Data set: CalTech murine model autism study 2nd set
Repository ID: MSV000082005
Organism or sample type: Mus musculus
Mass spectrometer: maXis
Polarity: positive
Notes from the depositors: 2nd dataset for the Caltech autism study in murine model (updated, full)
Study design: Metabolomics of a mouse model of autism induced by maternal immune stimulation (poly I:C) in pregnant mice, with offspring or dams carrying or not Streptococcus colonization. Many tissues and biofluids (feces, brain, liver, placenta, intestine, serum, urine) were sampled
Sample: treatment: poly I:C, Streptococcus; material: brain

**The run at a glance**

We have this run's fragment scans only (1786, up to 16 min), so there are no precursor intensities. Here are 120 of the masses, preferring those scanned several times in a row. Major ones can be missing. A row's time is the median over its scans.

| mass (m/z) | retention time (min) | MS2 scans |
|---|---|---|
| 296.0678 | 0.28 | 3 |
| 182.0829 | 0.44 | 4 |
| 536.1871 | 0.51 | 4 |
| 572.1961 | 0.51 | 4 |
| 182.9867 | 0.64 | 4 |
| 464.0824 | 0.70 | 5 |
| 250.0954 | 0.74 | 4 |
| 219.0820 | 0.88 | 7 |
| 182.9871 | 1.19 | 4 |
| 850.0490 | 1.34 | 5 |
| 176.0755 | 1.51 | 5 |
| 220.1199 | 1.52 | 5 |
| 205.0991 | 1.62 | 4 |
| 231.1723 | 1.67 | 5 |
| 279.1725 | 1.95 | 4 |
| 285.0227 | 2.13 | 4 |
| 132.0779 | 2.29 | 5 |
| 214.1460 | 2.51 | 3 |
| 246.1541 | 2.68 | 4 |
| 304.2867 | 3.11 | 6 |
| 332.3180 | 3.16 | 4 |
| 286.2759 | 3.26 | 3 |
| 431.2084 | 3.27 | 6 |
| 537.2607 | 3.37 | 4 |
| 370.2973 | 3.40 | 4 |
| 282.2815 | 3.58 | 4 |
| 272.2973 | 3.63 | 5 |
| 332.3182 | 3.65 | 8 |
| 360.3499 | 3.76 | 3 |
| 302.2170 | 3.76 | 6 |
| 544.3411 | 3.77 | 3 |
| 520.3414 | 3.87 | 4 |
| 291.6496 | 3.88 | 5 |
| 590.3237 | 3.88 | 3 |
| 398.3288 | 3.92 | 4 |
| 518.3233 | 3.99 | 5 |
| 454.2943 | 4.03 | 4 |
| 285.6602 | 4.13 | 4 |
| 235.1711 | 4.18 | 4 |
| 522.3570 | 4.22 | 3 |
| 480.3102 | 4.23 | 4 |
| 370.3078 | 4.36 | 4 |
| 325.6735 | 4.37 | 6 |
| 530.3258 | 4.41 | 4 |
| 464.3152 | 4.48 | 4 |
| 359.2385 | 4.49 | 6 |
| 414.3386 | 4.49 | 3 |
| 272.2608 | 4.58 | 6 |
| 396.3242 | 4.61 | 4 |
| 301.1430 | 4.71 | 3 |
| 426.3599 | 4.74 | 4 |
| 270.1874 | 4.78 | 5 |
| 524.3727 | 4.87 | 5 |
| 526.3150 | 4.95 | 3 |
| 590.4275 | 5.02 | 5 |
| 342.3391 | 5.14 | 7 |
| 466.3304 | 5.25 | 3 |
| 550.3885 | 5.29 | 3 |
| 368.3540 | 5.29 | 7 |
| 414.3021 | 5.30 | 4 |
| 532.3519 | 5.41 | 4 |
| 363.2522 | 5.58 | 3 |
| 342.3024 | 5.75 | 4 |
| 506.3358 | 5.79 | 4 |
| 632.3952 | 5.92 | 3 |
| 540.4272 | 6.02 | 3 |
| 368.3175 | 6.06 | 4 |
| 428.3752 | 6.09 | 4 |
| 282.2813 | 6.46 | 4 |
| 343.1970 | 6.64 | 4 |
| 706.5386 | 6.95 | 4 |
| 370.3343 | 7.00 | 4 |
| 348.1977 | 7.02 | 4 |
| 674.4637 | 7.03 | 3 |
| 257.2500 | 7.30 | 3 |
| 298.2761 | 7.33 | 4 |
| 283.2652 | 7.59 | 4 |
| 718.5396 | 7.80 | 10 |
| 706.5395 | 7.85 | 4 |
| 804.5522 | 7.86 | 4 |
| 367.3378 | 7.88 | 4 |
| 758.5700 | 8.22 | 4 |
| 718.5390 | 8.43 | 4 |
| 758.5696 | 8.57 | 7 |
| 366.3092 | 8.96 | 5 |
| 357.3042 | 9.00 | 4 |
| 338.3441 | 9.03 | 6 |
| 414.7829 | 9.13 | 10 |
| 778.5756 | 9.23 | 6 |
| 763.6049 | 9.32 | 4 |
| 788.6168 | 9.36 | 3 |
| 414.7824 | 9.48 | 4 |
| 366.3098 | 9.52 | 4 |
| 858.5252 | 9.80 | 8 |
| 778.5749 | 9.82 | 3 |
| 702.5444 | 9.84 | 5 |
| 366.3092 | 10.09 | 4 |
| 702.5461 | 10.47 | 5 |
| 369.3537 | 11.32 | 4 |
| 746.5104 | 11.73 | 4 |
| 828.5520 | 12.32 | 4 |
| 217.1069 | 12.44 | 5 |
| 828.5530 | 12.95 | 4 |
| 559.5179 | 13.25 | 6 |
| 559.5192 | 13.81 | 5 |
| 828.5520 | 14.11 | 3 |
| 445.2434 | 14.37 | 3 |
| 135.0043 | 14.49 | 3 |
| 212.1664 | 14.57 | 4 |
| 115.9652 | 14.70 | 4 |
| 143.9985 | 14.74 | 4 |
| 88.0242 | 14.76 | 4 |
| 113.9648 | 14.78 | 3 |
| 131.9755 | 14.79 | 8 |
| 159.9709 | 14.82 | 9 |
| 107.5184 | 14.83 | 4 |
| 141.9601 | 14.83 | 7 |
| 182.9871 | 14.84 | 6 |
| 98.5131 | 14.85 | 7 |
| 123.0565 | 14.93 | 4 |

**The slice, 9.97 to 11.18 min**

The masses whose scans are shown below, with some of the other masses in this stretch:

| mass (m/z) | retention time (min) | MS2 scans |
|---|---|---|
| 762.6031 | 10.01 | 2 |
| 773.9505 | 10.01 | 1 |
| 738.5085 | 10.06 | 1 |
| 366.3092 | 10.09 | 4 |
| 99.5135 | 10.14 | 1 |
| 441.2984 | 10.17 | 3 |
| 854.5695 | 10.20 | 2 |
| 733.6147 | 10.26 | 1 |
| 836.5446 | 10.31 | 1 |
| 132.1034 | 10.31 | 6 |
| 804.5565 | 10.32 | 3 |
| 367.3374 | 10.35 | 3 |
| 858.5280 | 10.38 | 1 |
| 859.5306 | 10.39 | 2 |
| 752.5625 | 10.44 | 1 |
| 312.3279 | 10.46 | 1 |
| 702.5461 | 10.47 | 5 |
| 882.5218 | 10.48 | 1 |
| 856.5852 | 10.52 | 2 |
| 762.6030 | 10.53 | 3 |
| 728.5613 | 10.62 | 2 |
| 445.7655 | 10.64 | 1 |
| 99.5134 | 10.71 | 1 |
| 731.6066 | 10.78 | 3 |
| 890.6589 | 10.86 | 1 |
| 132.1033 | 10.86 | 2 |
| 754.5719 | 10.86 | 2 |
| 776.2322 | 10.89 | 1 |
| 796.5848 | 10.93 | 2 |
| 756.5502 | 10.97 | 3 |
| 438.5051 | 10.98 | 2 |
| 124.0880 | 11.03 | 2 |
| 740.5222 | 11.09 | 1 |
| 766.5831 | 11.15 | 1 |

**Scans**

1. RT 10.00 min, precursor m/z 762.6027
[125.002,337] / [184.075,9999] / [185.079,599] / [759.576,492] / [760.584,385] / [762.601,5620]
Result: [M+H]+ of PC 34:0, C42H84NO8P (rule-based lipid annotation). Only the total of carbons and double bonds is known.

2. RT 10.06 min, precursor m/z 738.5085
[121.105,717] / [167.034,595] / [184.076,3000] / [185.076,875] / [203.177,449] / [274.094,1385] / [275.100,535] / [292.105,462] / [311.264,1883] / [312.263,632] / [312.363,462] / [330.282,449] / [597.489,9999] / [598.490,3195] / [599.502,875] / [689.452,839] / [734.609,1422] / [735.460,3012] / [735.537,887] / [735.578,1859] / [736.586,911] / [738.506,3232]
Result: The ion is C41H73NO8P+.

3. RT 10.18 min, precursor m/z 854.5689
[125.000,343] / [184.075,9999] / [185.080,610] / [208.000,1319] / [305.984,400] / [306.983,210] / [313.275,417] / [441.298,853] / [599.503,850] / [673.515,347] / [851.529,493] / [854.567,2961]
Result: Level 3: PC 42:10 | C50H80NO8P | [M+H]+.
Peaks:
  m/z 208.000 C5H7NO6P+
  m/z 313.275 C19H37O3+
  m/z 854.567 precursor

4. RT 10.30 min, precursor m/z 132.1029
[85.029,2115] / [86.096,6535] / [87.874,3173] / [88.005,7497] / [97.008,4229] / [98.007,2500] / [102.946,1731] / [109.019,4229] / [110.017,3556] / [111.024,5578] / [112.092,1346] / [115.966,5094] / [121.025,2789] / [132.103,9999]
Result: The ion is C6H14NO2+. Some main peaks are unassigned, so the spectrum may be mixed.

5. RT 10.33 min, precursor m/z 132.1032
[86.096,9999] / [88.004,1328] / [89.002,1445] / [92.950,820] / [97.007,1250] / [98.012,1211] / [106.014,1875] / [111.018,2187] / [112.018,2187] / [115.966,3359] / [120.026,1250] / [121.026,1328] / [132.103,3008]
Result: Tentatively Leucine, CC(C)CC(N)C(=O)O or a related isomer (C6H13NO2, [M+H]+). Some main peaks are unassigned, so the spectrum may be mixed.

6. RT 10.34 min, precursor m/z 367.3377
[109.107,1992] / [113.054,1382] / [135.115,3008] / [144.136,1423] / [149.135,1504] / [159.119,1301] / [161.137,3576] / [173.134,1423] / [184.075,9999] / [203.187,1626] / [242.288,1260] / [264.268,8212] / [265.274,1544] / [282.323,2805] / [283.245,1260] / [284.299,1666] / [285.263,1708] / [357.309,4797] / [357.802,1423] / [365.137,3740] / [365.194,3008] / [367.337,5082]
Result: Unknown.

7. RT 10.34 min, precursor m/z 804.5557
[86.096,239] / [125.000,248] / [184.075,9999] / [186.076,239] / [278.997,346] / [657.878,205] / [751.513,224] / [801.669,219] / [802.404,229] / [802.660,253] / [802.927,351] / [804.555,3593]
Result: Lipid: PC 38:7 (C46H78NO8P, [M+H]+).

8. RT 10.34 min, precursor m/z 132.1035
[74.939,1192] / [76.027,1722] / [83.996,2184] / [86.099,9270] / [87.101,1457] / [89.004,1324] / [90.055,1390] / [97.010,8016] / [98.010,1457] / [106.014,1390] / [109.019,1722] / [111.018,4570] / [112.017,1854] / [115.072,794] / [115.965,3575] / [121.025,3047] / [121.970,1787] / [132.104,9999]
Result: The ion is C6H14NO2+.

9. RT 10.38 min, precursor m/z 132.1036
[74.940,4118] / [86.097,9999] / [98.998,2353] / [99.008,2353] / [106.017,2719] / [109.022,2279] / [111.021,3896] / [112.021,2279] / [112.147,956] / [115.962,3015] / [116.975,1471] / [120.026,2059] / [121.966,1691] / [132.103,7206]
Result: The ion is C6H14NO2+. This scan alone may not settle the call.

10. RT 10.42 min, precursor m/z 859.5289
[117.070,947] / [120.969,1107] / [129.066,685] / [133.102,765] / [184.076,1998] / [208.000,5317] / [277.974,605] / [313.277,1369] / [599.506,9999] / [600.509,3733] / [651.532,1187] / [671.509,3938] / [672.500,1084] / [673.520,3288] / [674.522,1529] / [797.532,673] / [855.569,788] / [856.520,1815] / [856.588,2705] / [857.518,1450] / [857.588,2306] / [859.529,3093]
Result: Tentative composition C45H80O13P+.
Peaks:
  m/z 117.070 C9H9+
  m/z 120.969 C2H2O4P+
  m/z 133.102 C10H13+
  m/z 313.277 C19H37O3+
  m/z 599.506 C39H67O4+
  m/z 673.520 C38H74O7P+
  m/z 797.532 C44H78O10P+ (CH2O3 lost)
  m/z 859.529 precursor

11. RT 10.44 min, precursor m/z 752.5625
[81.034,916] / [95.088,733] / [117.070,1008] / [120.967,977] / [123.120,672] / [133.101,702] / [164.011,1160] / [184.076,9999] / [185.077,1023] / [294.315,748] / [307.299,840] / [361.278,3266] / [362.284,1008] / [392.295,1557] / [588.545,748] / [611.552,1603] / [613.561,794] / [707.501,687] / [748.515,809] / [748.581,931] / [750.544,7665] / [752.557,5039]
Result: Tentative composition C43H79NO7P+.
Peaks:
  m/z 81.034 C5H5O+
  m/z 117.070 C9H9+
  m/z 120.967 C2H2O4P+
  m/z 133.101 C10H13+
  m/z 164.011 C4H7NO4P+
  m/z 294.315 C20H40N+
  m/z 307.299 C21H39O+
  m/z 361.278 C23H37O3+
  m/z 588.545 C35H75NO3P+
  m/z 611.552 C38H76O3P+
  m/z 613.561 C41H73O3+
  m/z 707.501 C41H72O7P+ (C2H7N lost)
  m/z 752.557 precursor

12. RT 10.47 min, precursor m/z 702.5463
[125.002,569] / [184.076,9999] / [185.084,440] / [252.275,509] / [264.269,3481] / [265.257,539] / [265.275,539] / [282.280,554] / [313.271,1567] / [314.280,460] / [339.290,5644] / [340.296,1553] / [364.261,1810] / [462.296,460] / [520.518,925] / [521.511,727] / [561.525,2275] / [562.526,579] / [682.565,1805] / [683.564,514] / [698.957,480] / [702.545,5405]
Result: Tentative composition C39H77NO7P+.
Peaks:
  m/z 125.002 C2H6O4P+
  m/z 264.269 C18H34N+
  m/z 282.280 C18H36NO+
  m/z 339.290 C21H39O3+
  m/z 364.261 C18H39NO4P+
  m/z 462.296 C23H45NO6P+
  m/z 521.511 C38H65+
  m/z 561.525 C37H69O3+
  m/z 702.545 precursor

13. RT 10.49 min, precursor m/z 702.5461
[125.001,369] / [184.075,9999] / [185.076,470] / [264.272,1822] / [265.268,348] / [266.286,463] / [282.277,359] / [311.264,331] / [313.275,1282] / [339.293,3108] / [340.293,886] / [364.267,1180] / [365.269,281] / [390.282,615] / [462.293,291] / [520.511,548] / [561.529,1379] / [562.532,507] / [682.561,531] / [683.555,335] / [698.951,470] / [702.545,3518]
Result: Tentative composition C39H77NO7P+.
Peaks:
  m/z 264.272 C18H34N+
  m/z 266.286 C18H36N+
  m/z 313.275 C19H37O3+
  m/z 339.293 C21H39O3+
  m/z 390.282 C20H41NO4P+
  m/z 520.511 C34H66NO2+
  m/z 561.529 C37H69O3+
  m/z 702.545 precursor

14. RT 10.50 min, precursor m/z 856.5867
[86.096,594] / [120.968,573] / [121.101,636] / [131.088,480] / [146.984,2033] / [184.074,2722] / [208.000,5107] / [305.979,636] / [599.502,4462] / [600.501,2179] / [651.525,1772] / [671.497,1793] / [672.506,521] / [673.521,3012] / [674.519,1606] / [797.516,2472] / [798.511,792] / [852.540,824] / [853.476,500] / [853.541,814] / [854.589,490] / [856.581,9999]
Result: C48H84NNaO8P+; most likely C48H84NO8P as [M+Na]+. No structure assigned.
Peaks:
  m/z 86.096 C5H12N+
  m/z 120.968 C2H2O4P+
  m/z 797.516 C45H75NaO8P+ (C3H9N lost)
  m/z 798.511 C44H74NNaO8P+ (C4H10 lost)
  m/z 856.581 precursor

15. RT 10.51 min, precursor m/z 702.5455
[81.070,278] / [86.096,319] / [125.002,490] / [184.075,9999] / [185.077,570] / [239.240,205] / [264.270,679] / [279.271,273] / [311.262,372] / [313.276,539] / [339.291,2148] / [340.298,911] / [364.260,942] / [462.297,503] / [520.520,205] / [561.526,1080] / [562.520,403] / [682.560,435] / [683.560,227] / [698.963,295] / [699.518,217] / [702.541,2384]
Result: Tentative composition C39H77NO7P+.
Peaks:
  m/z 125.002 C2H6O4P+
  m/z 264.270 C18H34N+
  m/z 313.276 C19H37O3+
  m/z 339.291 C21H39O3+
  m/z 364.260 C18H39NO4P+
  m/z 462.297 C23H45NO6P+
  m/z 561.526 C37H69O3+
  m/z 702.541 precursor

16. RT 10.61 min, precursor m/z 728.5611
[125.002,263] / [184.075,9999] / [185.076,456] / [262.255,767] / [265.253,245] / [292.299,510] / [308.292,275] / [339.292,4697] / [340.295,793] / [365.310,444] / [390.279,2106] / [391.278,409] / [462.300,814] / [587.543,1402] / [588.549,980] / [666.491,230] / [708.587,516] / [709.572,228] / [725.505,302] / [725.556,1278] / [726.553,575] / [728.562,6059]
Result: The ion is C41H79NO7P+.
Peaks:
  m/z 262.255 C18H32N+
  m/z 292.299 C20H38N+
  m/z 339.292 C21H39O3+
  m/z 462.300 C23H45NO6P+
  m/z 587.543 C39H71O3+
  m/z 588.549 C35H75NO3P+
  m/z 728.562 precursor

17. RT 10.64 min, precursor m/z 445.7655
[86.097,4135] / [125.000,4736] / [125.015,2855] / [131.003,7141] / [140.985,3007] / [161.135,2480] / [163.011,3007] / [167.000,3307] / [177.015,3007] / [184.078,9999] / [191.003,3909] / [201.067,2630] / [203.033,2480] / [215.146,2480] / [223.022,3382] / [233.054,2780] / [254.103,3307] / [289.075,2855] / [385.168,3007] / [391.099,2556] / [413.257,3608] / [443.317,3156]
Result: Low-mass fragments fit 86.097 C5H12N+. Commonly read as 86.097 (leucine or isoleucine immonium), though other structures fit.

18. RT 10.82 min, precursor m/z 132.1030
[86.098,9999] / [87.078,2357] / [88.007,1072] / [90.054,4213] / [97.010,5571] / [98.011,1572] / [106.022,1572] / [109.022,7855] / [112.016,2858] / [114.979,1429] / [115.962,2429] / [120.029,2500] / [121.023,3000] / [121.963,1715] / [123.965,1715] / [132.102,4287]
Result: C6H14NO2+; most likely C6H13NO2 as [M+H]+. No structure assigned. Some main peaks are unassigned, so the spectrum may be mixed.

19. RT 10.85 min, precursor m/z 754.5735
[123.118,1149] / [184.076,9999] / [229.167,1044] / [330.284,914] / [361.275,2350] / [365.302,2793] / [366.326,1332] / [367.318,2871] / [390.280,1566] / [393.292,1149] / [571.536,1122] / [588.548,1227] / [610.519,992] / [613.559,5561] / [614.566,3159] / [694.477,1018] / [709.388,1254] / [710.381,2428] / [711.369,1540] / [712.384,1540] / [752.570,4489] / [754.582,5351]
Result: Tentative composition C43H81NO7P+.
Peaks:
  m/z 123.118 C9H15+
  m/z 330.284 C22H36NO+
  m/z 361.275 C23H37O3+
  m/z 613.559 C41H73O3+
  m/z 614.566 C37H77NO3P+
  m/z 754.582 precursor

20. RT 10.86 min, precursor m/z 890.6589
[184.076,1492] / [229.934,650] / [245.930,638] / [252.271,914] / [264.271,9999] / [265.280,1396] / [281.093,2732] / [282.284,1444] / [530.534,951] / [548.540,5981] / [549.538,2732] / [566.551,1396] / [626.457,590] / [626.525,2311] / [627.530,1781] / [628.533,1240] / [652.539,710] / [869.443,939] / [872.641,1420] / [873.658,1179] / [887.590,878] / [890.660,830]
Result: Probably Hex2Cer 36:1;O2, C48H91NO13, as [M+H]+.
Peaks:
  m/z 184.076 C12H10NO+
  m/z 252.271 C17H34N+
  m/z 264.271 C18H34N+
  m/z 282.284 C18H36NO+
  m/z 530.534 C36H68NO+
  m/z 548.540 C36H70NO2+
  m/z 566.551 C36H72NO3+
  m/z 626.457 C31H64NO11+
  m/z 627.530 C37H71O7+
  m/z 652.539 C35H74NO9+
  m/z 872.641 C48H90NO12+ (H2O lost)
  m/z 890.660 precursor

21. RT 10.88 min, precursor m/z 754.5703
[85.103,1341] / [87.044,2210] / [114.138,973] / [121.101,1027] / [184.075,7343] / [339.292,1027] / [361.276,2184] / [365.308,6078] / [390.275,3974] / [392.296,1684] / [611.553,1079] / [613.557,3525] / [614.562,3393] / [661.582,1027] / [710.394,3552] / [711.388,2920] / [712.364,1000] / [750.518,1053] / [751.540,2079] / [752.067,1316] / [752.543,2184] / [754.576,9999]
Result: Losses from the precursor: C2H8NO4P to 613.557. Low-mass fragments fit 87.044 C4H7O2+, 85.103 C6H13+.

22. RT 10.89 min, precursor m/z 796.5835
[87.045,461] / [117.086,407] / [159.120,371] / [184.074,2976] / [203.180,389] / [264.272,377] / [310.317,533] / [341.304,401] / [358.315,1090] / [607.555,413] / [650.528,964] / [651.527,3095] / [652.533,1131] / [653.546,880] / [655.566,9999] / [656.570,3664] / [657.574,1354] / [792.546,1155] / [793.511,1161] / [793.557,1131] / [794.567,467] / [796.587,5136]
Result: The ion is C45H83NO8P+.
Peaks:
  m/z 87.045 C4H7O2+
  m/z 184.074 C5H15NO4P+
  m/z 341.304 C21H41O3+
  m/z 358.315 C24H40NO+
  m/z 650.528 C39H73NO4P+
  m/z 655.566 C43H75O4+
  m/z 796.587 precursor

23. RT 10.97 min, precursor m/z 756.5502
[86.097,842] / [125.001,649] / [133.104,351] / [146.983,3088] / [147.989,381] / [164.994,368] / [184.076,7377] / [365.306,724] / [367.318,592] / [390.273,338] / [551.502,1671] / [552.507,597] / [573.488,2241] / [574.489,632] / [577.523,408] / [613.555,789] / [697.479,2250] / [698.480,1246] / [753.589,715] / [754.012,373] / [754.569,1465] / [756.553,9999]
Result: A weak lead: PC 34:3, C42H78NO8P, [M+H]+. This scan alone may not settle the call.
Peaks:
  m/z 86.097 C5H12N+
  m/z 125.001 C2H6O4P+
  m/z 164.994 C4H6O5P+
  m/z 365.306 C23H41O3+
  m/z 577.523 C37H69O4+
  m/z 697.479 C39H70O8P+ (C3H9N lost)
  m/z 698.480 C38H69NO8P+ (C4H10 lost)
  m/z 756.553 precursor

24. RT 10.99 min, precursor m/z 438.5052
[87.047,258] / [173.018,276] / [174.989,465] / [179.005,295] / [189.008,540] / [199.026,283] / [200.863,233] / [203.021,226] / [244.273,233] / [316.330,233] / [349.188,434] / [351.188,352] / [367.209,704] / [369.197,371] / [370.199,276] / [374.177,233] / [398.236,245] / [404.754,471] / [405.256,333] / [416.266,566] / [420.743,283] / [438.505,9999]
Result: Not annotated.

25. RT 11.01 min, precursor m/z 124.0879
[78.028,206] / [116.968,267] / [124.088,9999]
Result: Tentative composition C6H10N3+. This scan alone may not settle the call.

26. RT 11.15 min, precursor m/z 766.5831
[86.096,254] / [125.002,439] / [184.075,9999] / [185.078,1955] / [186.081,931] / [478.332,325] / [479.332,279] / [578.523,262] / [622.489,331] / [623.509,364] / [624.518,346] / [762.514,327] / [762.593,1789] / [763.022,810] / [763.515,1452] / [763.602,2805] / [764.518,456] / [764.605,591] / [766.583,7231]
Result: Tentative composition C44H81NO7P+.
Peaks:
  m/z 125.002 C2H6O4P+
  m/z 766.583 precursor

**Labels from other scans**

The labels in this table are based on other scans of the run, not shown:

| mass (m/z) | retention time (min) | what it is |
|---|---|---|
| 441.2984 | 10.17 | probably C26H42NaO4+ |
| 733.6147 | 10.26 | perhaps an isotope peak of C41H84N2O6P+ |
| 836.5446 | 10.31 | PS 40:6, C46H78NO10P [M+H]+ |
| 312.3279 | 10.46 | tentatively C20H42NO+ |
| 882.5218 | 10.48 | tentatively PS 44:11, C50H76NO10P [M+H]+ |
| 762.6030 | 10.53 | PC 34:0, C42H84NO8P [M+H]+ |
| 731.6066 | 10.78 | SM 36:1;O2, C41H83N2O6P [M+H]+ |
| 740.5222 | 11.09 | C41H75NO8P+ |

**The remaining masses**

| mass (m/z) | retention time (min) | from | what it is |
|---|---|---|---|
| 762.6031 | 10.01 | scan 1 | PC 34:0, C42H84NO8P [M+H]+ |
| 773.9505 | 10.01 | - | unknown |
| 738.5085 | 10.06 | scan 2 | probably C41H73NO8P+ |
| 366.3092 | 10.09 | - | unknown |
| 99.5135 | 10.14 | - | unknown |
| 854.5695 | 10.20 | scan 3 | PC 42:10, C50H80NO8P [M+H]+ |
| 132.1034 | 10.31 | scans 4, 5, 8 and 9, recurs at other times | tentatively Leucine or an isomer, C6H13NO2 [M+H]+ (the spectrum may be mixed) (perhaps background, or a peak's tail) |
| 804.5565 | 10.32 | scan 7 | PC 38:7, C46H78NO8P [M+H]+ |
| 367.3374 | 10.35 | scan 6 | unknown |
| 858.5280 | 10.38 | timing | probably [M+Na]+ of the molecule that gives 836.5446 (PS 40:6) |
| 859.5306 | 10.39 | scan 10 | tentatively C45H80O13P+ |
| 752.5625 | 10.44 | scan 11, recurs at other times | tentatively C43H79NO7P+ (perhaps background, or a peak's tail) |
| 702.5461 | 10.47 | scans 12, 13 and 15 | tentatively C39H77NO7P+ |
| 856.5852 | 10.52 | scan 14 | probably C48H84NO8P [M+Na]+ |
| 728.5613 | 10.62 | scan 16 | C41H79NO7P+ |
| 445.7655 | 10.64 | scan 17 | unknown |
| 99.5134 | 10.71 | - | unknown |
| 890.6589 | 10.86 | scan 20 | likely Hex2Cer 36:1;O2, C48H91NO13 [M+H]+ |
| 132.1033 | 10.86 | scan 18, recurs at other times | probably C6H13NO2 [M+H]+ (the spectrum may be mixed) (perhaps background, or a peak's tail) |
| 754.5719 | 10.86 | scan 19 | tentatively C43H81NO7P+ |
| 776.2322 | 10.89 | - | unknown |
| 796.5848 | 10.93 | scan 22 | C45H83NO8P+ |
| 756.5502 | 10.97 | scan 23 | tentatively PC 34:3, C42H78NO8P [M+H]+ |
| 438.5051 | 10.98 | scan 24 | unknown |
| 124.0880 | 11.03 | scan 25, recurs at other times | tentatively C6H10N3+ (perhaps background, or a peak's tail) |
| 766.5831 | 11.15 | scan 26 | tentatively C44H81NO7P+ |

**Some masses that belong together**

- At 10.31 min, 2 masses probably come from one molecule, PS 40:6 (C46H78NO10P): 836.5446 [M+H]+ and 858.5280 [M+Na]+.